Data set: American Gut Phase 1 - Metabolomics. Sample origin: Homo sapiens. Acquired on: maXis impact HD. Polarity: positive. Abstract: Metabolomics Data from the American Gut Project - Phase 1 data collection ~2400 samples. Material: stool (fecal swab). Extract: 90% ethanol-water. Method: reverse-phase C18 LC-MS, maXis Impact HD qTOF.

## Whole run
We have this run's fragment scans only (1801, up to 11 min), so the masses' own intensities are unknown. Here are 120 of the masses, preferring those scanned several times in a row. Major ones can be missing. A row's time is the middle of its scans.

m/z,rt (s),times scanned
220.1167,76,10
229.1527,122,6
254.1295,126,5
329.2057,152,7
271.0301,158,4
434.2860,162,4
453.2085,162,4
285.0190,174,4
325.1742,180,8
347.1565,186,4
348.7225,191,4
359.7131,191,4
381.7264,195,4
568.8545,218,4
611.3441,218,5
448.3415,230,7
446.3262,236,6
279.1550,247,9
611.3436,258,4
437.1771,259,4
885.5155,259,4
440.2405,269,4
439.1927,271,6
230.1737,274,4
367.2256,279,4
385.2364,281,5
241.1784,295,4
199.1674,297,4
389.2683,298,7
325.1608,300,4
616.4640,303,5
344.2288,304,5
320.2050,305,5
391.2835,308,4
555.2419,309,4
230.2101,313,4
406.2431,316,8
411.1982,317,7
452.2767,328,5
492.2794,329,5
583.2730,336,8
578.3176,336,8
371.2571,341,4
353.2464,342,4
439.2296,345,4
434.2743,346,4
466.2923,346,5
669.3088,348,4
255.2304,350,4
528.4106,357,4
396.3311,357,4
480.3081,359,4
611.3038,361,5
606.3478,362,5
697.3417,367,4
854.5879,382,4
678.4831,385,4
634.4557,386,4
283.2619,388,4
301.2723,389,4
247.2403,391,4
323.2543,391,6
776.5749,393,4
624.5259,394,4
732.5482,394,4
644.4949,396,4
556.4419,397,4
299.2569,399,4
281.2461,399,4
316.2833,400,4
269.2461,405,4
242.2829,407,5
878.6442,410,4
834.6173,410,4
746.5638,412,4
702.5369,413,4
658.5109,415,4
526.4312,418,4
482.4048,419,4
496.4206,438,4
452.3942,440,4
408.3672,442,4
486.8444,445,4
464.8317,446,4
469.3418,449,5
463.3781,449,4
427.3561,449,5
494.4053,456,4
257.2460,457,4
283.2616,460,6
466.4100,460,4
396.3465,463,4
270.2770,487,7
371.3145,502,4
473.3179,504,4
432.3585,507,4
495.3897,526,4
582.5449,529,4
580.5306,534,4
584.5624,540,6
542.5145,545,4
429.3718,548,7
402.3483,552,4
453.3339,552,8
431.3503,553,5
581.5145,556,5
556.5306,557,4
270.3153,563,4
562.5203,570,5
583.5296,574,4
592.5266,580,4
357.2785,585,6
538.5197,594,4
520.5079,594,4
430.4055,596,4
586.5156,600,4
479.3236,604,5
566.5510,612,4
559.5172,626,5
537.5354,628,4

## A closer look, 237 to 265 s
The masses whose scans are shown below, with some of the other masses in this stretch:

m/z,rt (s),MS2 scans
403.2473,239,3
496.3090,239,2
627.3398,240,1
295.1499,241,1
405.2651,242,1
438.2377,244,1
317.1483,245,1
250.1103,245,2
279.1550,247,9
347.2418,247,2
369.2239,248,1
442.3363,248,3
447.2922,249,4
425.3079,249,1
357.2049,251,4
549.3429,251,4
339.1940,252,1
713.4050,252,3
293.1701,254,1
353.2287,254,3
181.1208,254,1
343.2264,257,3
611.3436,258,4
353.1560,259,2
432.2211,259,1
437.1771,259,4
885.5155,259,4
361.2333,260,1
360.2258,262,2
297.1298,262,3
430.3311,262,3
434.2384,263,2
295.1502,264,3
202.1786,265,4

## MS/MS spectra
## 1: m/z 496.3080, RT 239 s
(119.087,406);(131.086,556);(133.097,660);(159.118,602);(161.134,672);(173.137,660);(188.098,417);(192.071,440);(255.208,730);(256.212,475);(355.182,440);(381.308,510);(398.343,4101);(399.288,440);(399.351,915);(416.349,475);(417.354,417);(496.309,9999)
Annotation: Best ion formula, uncertain: C27H46NO5S+.

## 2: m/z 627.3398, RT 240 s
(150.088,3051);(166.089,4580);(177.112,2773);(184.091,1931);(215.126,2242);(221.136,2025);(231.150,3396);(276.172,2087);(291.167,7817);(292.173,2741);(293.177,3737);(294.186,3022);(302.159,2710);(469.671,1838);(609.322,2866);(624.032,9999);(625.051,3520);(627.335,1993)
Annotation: Best ion formula, uncertain: C33H47N4O8+. This scan alone may not settle the call. Estimated probability 0.73.
Peak formulas, by exact mass:
184.091 = C4H14N3O5+
276.172 = C20H22N+
291.167 = C16H23N2O3+
293.177 = C11H25N4O5+
302.159 = C14H24NO6+
609.322 = C33H45N4O7+
627.335 = C33H47N4O8+ (precursor)

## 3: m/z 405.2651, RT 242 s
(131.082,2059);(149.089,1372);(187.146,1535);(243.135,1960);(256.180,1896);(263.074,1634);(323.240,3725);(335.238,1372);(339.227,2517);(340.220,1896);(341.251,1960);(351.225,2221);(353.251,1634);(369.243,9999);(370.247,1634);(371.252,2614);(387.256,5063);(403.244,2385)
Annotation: Composition C24H37O5+; not identified further. This scan alone may not settle the call.

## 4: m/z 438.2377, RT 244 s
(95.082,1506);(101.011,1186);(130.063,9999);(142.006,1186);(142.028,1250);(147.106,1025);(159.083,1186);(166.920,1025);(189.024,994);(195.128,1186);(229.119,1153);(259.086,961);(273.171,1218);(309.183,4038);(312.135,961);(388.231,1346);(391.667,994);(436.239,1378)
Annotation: Best ion formula, uncertain: C25H32N3O4+. This scan alone may not settle the call. Estimated probability 0.78.
Peak formulas, by exact mass:
130.063 = C9H8N+
229.119 = C15H17O2+
309.183 = C21H25O2+
312.135 = C22H18NO+

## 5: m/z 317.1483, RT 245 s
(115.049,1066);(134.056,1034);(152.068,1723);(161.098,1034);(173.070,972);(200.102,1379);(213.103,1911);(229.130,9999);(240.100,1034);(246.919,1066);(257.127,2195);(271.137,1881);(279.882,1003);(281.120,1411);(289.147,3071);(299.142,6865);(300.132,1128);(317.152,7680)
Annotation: Mass differences fit C2H4O2 to 257.127.

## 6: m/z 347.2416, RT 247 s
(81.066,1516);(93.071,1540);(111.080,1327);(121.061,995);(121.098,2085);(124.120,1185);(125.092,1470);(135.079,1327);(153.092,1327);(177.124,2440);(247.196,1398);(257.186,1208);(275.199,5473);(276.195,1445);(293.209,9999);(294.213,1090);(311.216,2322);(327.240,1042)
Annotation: C18H35O6+; most likely C18H34O6 as [M+H]+. No structure assigned. Estimated probability 0.81.
Structure candidates for C18H34O6 [M+H]+, most likely first:
Phloionic acid, O=C(O)CCCCCCCC(O)C(O)CCCCCCCC(=O)O: 38%
CCCCCC(O)C(O)C1OC1C(O)CCCCCCCC(=O)O: 5%
not listed: 57%
Peak formulas, by exact mass:
111.080 = C7H11O+
121.098 = C9H13+
135.079 = C9H11O+
177.124 = C12H17O+
257.186 = C18H25O+
275.199 = C18H27O2+
293.209 = C18H29O3+
311.216 = C18H31O4+

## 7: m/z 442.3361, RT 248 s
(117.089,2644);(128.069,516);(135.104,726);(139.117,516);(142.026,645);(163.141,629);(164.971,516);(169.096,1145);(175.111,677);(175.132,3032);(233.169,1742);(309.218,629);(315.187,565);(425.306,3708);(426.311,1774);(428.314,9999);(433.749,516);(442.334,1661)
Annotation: Best ion formula, uncertain: C21H48NO8+. This scan alone may not settle the call. Much of the strong signal is not assigned to this ion.

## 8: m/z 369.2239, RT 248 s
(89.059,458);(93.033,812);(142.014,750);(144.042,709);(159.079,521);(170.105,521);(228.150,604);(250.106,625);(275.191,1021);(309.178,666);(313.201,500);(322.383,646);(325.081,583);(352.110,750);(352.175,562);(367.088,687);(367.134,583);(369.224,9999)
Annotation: Comes out with scan 6, and together they fit one molecule, C18H34O6, as [M+H]+ there and [M+Na]+ here. So this ion is probably C18H34NaO6+.

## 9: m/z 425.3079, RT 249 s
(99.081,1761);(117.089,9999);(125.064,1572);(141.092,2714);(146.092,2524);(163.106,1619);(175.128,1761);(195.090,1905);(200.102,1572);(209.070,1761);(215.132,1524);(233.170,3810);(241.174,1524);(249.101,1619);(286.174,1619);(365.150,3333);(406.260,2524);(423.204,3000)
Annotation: [M+H]+ of C21H44O8, probably PPG (7), CC(O)COC(C)COC(C)COC(C)COC(C)COC(C)COC(C)CO.

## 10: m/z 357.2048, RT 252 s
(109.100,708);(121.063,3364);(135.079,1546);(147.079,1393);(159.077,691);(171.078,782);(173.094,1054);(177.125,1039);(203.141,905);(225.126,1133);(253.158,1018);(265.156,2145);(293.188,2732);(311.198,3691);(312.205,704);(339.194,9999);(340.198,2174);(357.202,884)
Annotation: Composition C22H29O4+; not identified further. Estimated probability 1.00. Class: Steroids and steroid derivatives.
Peak formulas, by exact mass:
109.100 = C8H13+
121.063 = C8H9O+
135.079 = C9H11O+
147.079 = C10H11O+
159.077 = C11H11O+
171.078 = C12H11O+
173.094 = C12H13O+
177.125 = C12H17O+
203.141 = C14H19O+
225.126 = C16H17O+
253.158 = C18H21O+
265.156 = C19H21O+
293.188 = C21H25O+
311.198 = C21H27O2+
339.194 = C22H27O3+
357.202 = C22H29O4+ (precursor)

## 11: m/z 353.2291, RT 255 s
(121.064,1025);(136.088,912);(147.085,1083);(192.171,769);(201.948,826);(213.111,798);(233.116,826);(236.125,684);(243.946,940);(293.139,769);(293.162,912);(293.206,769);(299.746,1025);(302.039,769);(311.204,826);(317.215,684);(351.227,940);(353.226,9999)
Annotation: Best ion formula, uncertain: C20H33O5+. This scan alone may not settle the call.

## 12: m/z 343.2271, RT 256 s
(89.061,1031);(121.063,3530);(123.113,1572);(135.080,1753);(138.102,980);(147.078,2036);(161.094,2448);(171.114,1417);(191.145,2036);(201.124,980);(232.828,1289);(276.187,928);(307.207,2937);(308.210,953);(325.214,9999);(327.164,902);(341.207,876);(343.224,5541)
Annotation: Best ion formula, uncertain: C22H31O3+. Estimated probability 0.64.
Peak formulas, by exact mass:
121.063 = C8H9O+
135.080 = C9H11O+
147.078 = C10H11O+
161.094 = C11H13O+
171.114 = C13H15+
201.124 = C14H17O+
325.214 = C22H29O2+
343.224 = C22H31O3+ (precursor)

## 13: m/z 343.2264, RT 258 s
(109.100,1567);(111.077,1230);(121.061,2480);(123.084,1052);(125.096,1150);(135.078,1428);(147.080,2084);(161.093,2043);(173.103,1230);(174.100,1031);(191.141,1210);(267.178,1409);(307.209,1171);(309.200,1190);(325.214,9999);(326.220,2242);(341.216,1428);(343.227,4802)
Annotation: Best ion formula, uncertain: C22H31O3+. Estimated probability 0.86.
Structure candidates for C22H30O3 [M+H]+, most likely first:
Endrisone, CC(=O)C1CCC2C3CC(C)C4=CC(=O)C=CC4(C)C3C(O)CC12C: 11%
megestrol, CC(=O)C1(O)CCC2C3C=C(C)C4=CC(=O)CCC4(C)C3CCC21C: 10%
CC1=CC(=O)C=C2CCC3C4C(C(C)O)CC(=O)C4(C)CCC3C12C: 4%
not listed: 75%
Peak formulas, by exact mass:
109.100 = C8H13+
125.096 = C8H13O+
135.078 = C9H11O+
147.080 = C10H11O+
161.093 = C11H13O+
191.141 = C13H19O+
325.214 = C22H29O2+
343.227 = C22H31O3+ (precursor)

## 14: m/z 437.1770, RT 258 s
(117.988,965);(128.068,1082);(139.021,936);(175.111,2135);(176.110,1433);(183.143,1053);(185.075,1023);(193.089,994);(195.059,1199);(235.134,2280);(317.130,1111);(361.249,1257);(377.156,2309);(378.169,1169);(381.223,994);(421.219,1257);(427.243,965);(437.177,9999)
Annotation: Composition C20H30NaO9+; not identified further. This scan alone may not settle the call.

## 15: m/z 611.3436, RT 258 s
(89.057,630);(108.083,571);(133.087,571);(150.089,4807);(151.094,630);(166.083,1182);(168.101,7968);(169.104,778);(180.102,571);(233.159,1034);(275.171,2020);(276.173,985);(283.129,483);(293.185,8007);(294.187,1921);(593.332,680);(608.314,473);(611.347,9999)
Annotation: Tentative formulas, best first: C36H48N2NaO5+ 0.09. Fragments with one fitting formula: 89.057 C4H9O2+.

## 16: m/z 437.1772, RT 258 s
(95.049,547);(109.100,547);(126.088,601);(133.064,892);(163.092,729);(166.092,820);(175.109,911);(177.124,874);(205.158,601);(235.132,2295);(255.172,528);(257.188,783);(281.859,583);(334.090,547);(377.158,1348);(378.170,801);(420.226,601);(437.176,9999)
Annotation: Best ion formula, uncertain: C20H30NaO9+. This scan alone may not settle the call. Estimated probability 0.82.
Peak formulas, by exact mass:
95.049 = C6H7O+
109.100 = C8H13+
133.064 = C9H9O+
205.158 = C14H21O+
235.132 = C14H19O3+
437.176 = C20H30NaO9+ (precursor)

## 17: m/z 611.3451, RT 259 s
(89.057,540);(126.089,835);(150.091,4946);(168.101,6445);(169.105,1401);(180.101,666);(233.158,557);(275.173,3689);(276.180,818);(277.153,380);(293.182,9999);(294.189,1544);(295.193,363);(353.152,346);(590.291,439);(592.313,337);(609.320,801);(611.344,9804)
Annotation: C33H47N4O7+; most likely C33H46N4O7 as [M+H]+. No structure assigned. Estimated probability 0.81. Class: Tetrapyrroles and derivatives.
Peak formulas, by exact mass:
126.089 = C7H12NO+
150.091 = C9H12NO+
168.101 = C9H14NO2+
180.101 = C10H14NO2+
233.158 = C9H21N4O3+
275.173 = C16H23N2O2+
276.180 = C13H26NO5+
294.189 = C13H28NO6+
611.344 = C33H47N4O7+ (precursor)

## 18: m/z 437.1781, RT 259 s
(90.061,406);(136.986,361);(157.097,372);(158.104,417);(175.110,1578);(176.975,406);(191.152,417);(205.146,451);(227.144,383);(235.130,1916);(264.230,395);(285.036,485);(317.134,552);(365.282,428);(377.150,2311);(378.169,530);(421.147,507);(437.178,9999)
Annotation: Best ion formula, uncertain: C20H30NaO9+. This scan alone may not settle the call. Estimated probability 0.88.
Peak formulas, by exact mass:
175.110 = C12H15O+
377.150 = C18H26NaO7+
421.147 = C19H26NaO9+
437.178 = C20H30NaO9+ (precursor)

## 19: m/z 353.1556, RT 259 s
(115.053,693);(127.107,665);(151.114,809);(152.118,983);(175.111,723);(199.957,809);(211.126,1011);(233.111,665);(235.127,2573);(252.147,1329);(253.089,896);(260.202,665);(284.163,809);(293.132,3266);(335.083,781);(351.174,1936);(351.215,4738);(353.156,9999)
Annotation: Best ion formula, uncertain: C16H26NaO7+. This scan alone may not settle the call.

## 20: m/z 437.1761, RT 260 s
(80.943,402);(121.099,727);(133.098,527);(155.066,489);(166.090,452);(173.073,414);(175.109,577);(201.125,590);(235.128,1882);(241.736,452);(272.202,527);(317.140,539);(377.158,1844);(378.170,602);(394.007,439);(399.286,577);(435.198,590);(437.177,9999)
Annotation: Composition C20H30NaO9+; not identified further. This scan alone may not settle the call.

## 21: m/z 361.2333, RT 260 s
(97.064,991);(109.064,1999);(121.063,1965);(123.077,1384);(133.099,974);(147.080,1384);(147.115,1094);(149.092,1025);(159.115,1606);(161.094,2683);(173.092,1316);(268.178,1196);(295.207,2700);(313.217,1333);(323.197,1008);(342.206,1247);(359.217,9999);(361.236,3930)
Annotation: Best ion formula, uncertain: C22H33O4+.

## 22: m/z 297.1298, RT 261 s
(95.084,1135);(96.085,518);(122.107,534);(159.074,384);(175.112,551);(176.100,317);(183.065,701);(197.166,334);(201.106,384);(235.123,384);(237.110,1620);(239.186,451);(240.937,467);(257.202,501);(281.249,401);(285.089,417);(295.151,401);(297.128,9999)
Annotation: C13H22NaO6+; most likely C13H22O6 as [M+Na]+. No structure assigned. This scan alone may not settle the call. Estimated probability 0.93.
Structure candidates for C13H22O6 [M+Na]+, most likely first:
2,2-bis(acetyloxymethyl)pentyl acetate, CCCC(COC(C)=O)(COC(C)=O)COC(C)=O: 21%
CCCCC(OC(C)=O)C(COC(C)=O)OC(C)=O (in silico): 4%
4,7-diacetyloxyheptyl acetate, CC(=O)OCCCC(CCCOC(C)=O)OC(C)=O: 3%
(3,5-diacetyloxy-2,4-dimethylpentyl) acetate, CC(=O)OCC(C)C(OC(C)=O)C(C)COC(C)=O: 3%
not listed: 69%
Peak formulas, by exact mass:
175.112 = C12H15O+
183.065 = C9H11O4+
201.106 = C8H18NaO4+
237.110 = C13H17O4+
297.128 = C13H22NaO6+ (precursor)

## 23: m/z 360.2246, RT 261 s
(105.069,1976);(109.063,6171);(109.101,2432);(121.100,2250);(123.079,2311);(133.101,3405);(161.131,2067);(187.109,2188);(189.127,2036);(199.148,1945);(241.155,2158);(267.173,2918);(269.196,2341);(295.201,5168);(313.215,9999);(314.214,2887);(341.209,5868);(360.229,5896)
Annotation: Tentative formulas, best first: C20H30N3O3+ 0.12. Fragments with one fitting formula: 121.100 C9H13+, 109.101 C8H13+, 105.069 C8H9+.

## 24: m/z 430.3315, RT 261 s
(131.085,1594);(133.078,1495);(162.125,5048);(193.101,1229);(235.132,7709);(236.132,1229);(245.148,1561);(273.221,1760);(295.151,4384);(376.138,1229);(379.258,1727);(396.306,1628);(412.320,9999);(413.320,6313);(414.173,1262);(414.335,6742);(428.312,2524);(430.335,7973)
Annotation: Tentative formulas, best first: C24H48NO3S+ 0.48. Mass differences fit H2O to 412.320.

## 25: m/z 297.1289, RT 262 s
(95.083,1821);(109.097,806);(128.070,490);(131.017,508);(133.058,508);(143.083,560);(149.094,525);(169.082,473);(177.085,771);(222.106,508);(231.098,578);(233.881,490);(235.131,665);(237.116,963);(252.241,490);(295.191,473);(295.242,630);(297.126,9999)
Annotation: Composition C13H22NaO6+; not identified further. This scan alone may not settle the call.

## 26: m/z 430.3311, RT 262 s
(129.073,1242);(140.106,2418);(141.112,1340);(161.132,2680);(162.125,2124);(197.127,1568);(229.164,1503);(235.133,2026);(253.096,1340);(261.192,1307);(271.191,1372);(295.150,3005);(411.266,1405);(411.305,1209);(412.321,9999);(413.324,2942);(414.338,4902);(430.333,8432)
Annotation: Best ion formula, uncertain: C27H44NO3+. Estimated probability 0.57.
Peak formulas, by exact mass:
140.106 = C8H14NO+
161.132 = C12H17+
162.125 = C11H16N+
412.321 = C27H42NO2+
430.333 = C27H44NO3+ (precursor)

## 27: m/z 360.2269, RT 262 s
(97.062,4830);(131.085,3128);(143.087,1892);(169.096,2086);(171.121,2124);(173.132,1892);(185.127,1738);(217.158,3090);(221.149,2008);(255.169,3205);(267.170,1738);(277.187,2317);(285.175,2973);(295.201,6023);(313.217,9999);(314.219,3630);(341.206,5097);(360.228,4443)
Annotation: Fragments with one fitting formula: 131.085 C10H11+.

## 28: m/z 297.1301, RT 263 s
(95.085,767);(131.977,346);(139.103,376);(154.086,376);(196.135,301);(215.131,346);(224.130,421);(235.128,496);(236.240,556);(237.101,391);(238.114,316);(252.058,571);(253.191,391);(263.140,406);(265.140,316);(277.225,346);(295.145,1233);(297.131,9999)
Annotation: Best ion formula, uncertain: C13H22NaO6+. This scan alone may not settle the call.

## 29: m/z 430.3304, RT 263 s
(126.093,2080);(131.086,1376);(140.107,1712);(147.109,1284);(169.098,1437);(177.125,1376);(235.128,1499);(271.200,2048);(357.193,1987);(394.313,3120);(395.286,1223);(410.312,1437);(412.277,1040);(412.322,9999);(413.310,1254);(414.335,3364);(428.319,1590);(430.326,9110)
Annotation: Best ion formula, uncertain: C27H44NO3+.

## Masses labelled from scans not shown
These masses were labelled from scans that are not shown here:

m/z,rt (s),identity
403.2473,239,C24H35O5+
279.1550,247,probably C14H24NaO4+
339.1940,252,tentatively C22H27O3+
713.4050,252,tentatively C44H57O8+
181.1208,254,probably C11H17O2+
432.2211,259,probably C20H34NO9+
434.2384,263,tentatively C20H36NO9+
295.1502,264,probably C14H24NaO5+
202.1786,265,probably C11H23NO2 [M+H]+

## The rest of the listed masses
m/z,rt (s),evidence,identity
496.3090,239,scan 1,tentatively C27H46NO5S+
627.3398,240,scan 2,tentatively C33H47N4O8+
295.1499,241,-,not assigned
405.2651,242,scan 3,probably C24H37O5+
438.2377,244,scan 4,tentatively C25H32N3O4+
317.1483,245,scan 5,not assigned
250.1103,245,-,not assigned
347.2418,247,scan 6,probably C18H34O6 [M+H]+
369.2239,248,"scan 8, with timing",probably [M+Na]+ of the molecule that gives 347.2418 (C18H34O6)
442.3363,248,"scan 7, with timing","probably [M+NH4]+ of the molecule that gives 425.3079 (likely PPG (7)), usually a lab contaminant"
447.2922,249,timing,"probably [M+Na]+ of the molecule that gives 425.3079 (likely PPG (7)), usually a lab contaminant"
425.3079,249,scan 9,"likely PPG (7), C21H44O8 [M+H]+, usually a lab contaminant"
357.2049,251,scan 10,C22H29O4+
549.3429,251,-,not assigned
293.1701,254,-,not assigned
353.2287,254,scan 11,tentatively C20H33O5+
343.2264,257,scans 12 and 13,tentatively C22H31O3+
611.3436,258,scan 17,probably C33H46N4O7 [M+H]+
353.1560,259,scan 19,tentatively C16H26NaO7+
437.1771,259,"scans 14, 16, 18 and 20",probably C20H30NaO9+
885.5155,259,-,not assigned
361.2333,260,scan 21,tentatively C22H33O4+
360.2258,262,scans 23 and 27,not assigned
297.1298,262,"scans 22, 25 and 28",probably C13H22O6 [M+Na]+
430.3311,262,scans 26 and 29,tentatively C27H44NO3+

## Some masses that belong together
- At 247 s, 2 masses probably come from one molecule, C18H34O6: 347.2418 [M+H]+ and 369.2239 [M+Na]+.
- At 249 s, 3 masses probably come from one molecule, likely PPG (7) (C21H44O8), usually a lab contaminant: 425.3079 [M+H]+, 447.2922 [M+Na]+ and 442.3363 [M+NH4]+.